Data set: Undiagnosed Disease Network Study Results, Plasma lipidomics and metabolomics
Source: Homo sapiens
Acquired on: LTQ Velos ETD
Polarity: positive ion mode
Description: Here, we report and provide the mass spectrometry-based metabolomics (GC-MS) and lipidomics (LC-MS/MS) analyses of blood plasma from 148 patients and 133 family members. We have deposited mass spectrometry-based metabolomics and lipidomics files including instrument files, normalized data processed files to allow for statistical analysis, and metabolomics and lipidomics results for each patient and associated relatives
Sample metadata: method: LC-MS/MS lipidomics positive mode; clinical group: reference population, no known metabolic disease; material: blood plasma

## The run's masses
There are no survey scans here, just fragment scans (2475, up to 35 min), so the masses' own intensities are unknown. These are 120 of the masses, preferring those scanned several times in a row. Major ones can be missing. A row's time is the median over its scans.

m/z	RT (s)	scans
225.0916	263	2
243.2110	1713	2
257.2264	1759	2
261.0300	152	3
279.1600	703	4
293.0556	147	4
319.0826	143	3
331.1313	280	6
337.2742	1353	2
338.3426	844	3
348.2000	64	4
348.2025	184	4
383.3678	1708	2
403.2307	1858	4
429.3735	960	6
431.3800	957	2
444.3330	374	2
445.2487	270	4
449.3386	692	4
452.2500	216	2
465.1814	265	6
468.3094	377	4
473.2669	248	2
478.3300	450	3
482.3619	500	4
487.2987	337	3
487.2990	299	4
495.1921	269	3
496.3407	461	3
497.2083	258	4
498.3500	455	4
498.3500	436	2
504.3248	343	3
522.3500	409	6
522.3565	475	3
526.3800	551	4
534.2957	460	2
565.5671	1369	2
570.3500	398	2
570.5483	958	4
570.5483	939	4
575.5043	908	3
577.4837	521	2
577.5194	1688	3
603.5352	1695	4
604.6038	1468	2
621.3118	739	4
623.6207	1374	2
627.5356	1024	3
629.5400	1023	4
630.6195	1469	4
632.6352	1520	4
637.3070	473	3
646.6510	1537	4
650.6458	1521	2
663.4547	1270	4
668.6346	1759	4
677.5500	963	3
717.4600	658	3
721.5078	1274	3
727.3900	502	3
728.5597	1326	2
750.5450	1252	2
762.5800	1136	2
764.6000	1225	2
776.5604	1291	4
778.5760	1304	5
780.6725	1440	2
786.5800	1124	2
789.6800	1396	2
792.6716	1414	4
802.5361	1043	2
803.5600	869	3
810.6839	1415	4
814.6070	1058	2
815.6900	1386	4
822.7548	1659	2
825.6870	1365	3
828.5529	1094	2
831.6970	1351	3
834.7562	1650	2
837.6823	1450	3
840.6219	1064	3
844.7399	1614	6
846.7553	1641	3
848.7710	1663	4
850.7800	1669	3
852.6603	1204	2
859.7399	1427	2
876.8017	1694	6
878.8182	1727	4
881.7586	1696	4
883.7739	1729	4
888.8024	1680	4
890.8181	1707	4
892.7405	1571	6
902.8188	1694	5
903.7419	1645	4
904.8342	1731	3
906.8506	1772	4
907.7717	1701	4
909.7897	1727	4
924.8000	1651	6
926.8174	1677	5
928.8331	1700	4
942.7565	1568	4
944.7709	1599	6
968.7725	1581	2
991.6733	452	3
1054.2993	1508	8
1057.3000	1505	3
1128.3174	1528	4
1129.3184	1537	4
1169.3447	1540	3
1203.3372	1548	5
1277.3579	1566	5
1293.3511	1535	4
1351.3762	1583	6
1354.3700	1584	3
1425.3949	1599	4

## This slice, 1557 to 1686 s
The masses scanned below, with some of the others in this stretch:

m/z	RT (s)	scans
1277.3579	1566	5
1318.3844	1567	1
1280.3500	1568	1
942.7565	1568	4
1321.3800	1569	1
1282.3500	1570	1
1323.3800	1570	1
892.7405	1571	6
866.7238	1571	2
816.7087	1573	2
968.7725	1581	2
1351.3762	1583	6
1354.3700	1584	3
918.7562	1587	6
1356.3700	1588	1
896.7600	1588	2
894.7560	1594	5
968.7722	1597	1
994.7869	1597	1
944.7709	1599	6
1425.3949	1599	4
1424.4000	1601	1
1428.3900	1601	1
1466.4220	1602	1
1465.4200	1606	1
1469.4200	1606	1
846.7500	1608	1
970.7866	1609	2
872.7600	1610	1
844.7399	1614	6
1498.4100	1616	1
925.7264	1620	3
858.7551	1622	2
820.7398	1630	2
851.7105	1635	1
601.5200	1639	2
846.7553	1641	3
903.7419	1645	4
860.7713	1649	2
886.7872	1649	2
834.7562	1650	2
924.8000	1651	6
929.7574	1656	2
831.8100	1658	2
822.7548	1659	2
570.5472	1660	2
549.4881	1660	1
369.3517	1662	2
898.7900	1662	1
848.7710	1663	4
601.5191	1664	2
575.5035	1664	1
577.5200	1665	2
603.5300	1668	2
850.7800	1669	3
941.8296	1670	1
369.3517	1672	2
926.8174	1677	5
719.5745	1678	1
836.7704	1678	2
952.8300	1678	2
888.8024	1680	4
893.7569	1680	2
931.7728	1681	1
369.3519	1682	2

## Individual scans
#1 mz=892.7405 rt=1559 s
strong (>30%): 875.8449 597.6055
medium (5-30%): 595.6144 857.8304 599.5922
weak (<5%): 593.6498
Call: Ion formula C57H98NO6+; adduct and structure open. This scan alone may not settle the call. Some main peaks are unassigned, so the spectrum may be mixed.

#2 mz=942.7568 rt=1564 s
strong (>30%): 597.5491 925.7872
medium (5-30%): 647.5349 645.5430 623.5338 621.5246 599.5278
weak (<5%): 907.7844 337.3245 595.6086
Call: Tentative composition C61H100NO6+. This scan alone may not settle the call.
Annotated peaks: 621.5246: C42H69O3+; 599.5278: C36H71O6+

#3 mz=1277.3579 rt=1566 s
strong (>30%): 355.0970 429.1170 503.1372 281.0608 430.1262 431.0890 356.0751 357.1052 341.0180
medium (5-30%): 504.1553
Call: Reads as siloxane background ion. This scan alone may not settle the call.

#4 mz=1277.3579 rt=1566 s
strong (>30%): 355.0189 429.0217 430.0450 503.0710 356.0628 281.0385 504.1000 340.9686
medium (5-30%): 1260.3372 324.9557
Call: Reads as siloxane background ion. This scan alone may not settle the call.

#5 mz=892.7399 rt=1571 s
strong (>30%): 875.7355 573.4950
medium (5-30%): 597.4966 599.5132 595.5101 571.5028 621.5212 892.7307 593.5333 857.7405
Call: Tentative composition C57H98NO6+.
Annotated peaks: 892.7307: C57H98NO6+ (precursor); 875.7355: C57H97NO5+•; 595.5101: C40H67O3+; 593.5333: C41H69O2+

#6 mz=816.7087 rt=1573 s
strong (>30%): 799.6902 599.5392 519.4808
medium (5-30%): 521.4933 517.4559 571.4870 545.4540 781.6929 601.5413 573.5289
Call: Ion formula C51H94NO6+; adduct and structure open.

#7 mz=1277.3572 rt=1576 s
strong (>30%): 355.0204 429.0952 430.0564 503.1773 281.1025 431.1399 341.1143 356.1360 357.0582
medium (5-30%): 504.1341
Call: Reads as siloxane background ion. This scan alone may not settle the call.

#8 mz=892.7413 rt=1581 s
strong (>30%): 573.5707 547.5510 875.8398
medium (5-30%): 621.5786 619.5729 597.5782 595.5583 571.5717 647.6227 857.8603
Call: Ion formula C57H98NO6+; adduct and structure open. This scan alone may not settle the call.

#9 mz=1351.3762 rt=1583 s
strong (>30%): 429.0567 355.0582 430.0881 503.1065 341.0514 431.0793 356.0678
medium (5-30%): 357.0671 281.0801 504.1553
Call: Reads as siloxane background ion. This scan alone may not settle the call.

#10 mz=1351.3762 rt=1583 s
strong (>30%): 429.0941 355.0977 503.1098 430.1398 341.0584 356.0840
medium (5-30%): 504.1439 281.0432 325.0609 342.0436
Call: Reads as siloxane background ion. This scan alone may not settle the call.

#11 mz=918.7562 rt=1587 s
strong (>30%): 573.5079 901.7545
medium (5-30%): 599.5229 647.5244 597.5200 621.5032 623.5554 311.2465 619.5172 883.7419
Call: Tentative composition C59H100NO6+.
Annotated peaks: 901.7545: C59H99NO5+•; 647.5244: C40H71O6+; 623.5554: C46H71+; 573.5079: C34H69O6+

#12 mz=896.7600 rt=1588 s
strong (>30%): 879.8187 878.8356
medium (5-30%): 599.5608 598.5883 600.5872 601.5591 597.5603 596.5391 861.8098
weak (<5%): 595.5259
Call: Tentative composition C57H100NO6+. The selected precursor is its M+2 isotope peak.

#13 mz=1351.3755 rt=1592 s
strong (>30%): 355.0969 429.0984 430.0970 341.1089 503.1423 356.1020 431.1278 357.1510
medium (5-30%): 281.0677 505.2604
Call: Reads as siloxane background ion. This scan alone may not settle the call.

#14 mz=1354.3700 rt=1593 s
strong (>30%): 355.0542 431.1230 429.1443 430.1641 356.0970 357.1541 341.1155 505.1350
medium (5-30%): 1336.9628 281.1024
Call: Reads as siloxane background ion. This scan alone may not settle the call.

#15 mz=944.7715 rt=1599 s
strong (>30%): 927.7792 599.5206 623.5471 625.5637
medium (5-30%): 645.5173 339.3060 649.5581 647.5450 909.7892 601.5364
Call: Tentative composition C61H102NO6+.
Annotated peaks: 649.5581: C44H73O3+; 601.5364: C43H69O+; 599.5206: C43H67O+; 339.3060: C25H39+

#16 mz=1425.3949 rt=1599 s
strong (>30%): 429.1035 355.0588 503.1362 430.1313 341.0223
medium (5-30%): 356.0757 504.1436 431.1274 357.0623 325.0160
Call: Reads as siloxane background ion. This scan alone may not settle the call.

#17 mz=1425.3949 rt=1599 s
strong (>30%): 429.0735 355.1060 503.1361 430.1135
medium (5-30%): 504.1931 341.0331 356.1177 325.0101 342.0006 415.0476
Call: Reads as siloxane background ion. This scan alone may not settle the call.

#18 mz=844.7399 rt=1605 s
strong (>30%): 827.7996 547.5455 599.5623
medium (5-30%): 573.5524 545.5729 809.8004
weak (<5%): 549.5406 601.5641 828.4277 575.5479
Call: Tentative composition C53H98NO6+.

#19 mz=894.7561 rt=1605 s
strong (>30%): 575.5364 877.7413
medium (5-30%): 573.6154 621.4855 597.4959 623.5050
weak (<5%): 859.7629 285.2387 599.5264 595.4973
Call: Ion formula C57H100NO6+; adduct and structure open.

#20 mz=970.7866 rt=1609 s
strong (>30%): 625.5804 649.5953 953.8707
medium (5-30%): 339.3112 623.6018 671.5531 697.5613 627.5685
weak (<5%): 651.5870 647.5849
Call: Tentative composition C63H104NO6+. This scan alone may not settle the call.
Annotated peaks: 651.5870: C48H75+; 649.5953: C45H77O2+; 623.6018: C43H77NO+•

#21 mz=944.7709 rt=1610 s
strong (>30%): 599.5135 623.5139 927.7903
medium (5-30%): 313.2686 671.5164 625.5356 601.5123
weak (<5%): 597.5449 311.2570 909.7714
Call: Tentative composition C61H102NO6+.
Annotated peaks: 671.5164: C41H69NO6+•; 625.5356: C45H69O+; 623.5139: C37H69NO6+•; 597.5449: C37H73O5+

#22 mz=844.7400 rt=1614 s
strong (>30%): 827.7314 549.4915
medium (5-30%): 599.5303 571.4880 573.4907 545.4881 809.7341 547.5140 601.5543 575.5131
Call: Ion formula C53H98NO6+; adduct and structure open.

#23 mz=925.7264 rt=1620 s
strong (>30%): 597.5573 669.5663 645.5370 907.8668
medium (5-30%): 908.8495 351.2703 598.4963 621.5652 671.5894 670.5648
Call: Ion C59H98NaO6+, likely [M+Na]+ of C59H98O6; structure open. This scan alone may not settle the call.
Annotated peaks: 597.5573: C39H74NaO2+; 351.2703: C25H35O+

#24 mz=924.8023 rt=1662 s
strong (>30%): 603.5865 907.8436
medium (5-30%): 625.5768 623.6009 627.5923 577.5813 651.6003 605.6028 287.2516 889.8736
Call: Tentative composition C59H106NO6+.
Annotated peaks: 627.5923: C39H79O5+; 625.5768: C39H77O5+; 623.6009: C40H79O4+; 605.6028: C44H77+; 603.5865: C44H75+

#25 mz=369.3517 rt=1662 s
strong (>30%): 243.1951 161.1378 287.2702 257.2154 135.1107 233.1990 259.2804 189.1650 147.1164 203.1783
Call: Ion formula C27H45+; adduct and structure open. This scan alone may not settle the call. Some main peaks are unassigned, so the spectrum may be mixed.

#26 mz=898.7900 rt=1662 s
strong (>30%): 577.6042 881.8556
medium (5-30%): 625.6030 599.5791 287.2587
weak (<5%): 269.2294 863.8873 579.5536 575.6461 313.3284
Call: Tentative composition C57H104NO6+.

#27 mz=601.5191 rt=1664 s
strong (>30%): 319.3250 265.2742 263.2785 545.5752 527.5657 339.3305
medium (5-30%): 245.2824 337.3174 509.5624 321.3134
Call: Tentative composition C39H69O4+. This scan alone may not settle the call.

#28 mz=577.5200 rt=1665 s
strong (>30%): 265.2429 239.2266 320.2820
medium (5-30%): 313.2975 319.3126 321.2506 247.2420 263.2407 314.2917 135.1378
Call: Ion formula C37H69O4+; adduct and structure open. This scan alone may not settle the call.

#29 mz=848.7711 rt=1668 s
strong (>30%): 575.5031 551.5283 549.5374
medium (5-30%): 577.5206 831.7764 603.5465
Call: Ion formula C53H102NO6+; adduct and structure open. This scan alone may not settle the call.
Annotated peaks: 577.5206: C37H69O4+; 575.5031: C37H67O4+

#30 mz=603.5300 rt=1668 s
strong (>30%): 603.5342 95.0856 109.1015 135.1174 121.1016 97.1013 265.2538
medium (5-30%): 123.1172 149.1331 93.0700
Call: By mass alone: 149.1331 C11H17+, 135.1174 C10H15+, 123.1172 C9H15+, 121.1016 C9H13+, 109.1015 C8H13+, 97.1013 C7H13+, 95.0856 C7H11+, 93.0700 C7H9+. Formula candidates: C34H71N2O6+ 0.30.

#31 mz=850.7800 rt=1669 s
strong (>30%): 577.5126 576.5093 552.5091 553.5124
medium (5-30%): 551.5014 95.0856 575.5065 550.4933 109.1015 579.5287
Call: Ion formula C53H102NO6+; adduct and structure open. The selected precursor is its M+2 isotope peak.

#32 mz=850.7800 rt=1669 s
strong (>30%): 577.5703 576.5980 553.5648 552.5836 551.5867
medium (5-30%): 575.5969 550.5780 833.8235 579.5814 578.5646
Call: Tentative composition C53H102NO6+. The selected precursor is its M+2 isotope peak.

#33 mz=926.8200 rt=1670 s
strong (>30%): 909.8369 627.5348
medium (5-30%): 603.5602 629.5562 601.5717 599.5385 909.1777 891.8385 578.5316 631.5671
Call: Ion formula C59H108NO6+; adduct and structure open.

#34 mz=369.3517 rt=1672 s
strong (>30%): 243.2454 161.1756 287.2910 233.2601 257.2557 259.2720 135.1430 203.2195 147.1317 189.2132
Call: Ion formula C27H45+; adduct and structure open. This scan alone may not settle the call. Some main peaks are unassigned, so the spectrum may be mixed.

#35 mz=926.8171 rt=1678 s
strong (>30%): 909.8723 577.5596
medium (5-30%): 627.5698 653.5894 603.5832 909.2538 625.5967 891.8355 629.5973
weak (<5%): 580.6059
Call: Tentative composition C59H108NO6+.

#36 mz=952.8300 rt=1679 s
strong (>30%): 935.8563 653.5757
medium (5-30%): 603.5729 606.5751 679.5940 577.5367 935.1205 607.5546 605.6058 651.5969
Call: Ion formula C61H110NO6+; adduct and structure open. Likely class: Glycerolipids. This scan alone may not settle the call.
Annotated peaks: 679.5940: C45H77NO3+•; 606.5751: C43H74O+•; 605.6058: C44H77+; 603.5729: C40H75O3+; 577.5367: C41H69O+

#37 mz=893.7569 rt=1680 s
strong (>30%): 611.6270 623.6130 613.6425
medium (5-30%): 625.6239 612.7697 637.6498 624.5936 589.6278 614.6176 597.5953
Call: Ion formula C56H102NaO6+; adduct and structure open. This scan alone may not settle the call.

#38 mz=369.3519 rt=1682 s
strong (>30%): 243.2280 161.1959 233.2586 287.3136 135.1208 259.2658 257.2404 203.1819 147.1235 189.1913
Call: Tentative composition C27H45+. This scan alone may not settle the call. Some main peaks are unassigned, so the spectrum may be mixed.

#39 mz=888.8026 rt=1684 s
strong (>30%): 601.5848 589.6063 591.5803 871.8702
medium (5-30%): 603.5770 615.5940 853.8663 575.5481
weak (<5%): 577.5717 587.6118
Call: Tentative composition C56H106NO6+.

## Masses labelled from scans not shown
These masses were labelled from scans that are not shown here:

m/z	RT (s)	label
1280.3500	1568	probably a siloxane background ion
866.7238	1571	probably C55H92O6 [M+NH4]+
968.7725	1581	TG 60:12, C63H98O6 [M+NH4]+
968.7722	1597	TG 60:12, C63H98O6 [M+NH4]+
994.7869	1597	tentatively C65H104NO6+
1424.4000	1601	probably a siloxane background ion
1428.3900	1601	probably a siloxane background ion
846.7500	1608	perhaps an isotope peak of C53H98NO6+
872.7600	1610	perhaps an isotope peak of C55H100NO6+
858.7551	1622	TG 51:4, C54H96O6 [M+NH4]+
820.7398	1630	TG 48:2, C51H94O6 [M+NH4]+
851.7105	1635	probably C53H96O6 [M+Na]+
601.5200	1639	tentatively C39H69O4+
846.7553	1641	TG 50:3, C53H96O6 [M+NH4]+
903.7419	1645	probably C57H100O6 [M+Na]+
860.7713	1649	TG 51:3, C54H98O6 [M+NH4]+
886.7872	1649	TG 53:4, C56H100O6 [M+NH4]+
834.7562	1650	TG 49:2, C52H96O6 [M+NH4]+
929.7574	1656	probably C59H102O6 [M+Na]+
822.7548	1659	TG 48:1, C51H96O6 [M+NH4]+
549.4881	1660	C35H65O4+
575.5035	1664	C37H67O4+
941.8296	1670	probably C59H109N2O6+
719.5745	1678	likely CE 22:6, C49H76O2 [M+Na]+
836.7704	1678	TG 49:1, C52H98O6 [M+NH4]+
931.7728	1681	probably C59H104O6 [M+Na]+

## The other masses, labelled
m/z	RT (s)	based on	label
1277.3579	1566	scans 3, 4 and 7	probably a siloxane background ion
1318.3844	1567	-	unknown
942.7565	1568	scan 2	tentatively C61H100NO6+
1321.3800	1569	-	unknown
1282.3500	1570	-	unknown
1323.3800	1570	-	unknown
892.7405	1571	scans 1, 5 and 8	probably C57H98NO6+ (the spectrum may be mixed)
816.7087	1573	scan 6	probably C51H94NO6+
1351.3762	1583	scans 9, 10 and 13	probably a siloxane background ion
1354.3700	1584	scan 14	probably a siloxane background ion
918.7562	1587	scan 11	tentatively C59H100NO6+
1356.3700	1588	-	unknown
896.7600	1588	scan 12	perhaps an isotope peak of C57H100NO6+
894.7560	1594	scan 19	probably C57H100NO6+
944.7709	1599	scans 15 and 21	tentatively C61H102NO6+
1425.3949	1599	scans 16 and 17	probably a siloxane background ion
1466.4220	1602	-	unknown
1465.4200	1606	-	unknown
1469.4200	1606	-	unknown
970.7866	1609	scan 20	tentatively C63H104NO6+
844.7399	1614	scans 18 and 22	tentatively C53H98NO6+
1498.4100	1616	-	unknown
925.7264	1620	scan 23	probably C59H98O6 [M+Na]+
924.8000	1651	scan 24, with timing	probably [M+NH4]+ of the molecule that gives 929.7574 (C59H102O6)
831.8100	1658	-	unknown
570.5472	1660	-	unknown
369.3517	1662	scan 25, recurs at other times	probably C27H45+ (the spectrum may be mixed) (perhaps background, or a peak's tail)
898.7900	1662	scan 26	tentatively C57H104NO6+
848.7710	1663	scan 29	probably C53H102NO6+
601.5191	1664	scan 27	tentatively C39H69O4+
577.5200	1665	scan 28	probably C37H69O4+
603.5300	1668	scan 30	unknown
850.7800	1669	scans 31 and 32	perhaps an isotope peak of C53H102NO6+
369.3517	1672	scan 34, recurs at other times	probably C27H45+ (the spectrum may be mixed) (perhaps background, or a peak's tail)
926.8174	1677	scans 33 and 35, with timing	probably [M+NH4]+ of the molecule that gives 931.7728 (C59H104O6)
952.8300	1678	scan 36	probably C61H110NO6+
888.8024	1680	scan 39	tentatively C56H106NO6+
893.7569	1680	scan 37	probably C56H102NaO6+
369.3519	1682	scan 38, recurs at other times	tentatively C27H45+ (the spectrum may be mixed) (perhaps background, or a peak's tail)

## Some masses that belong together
- At 1656 s, 2 masses probably come from one molecule, C59H102O6: 929.7574 [M+Na]+ and 924.8000 [M+NH4]+.
- At 1681 s, 2 masses probably come from one molecule, C59H104O6: 931.7728 [M+Na]+ and 926.8174 [M+NH4]+.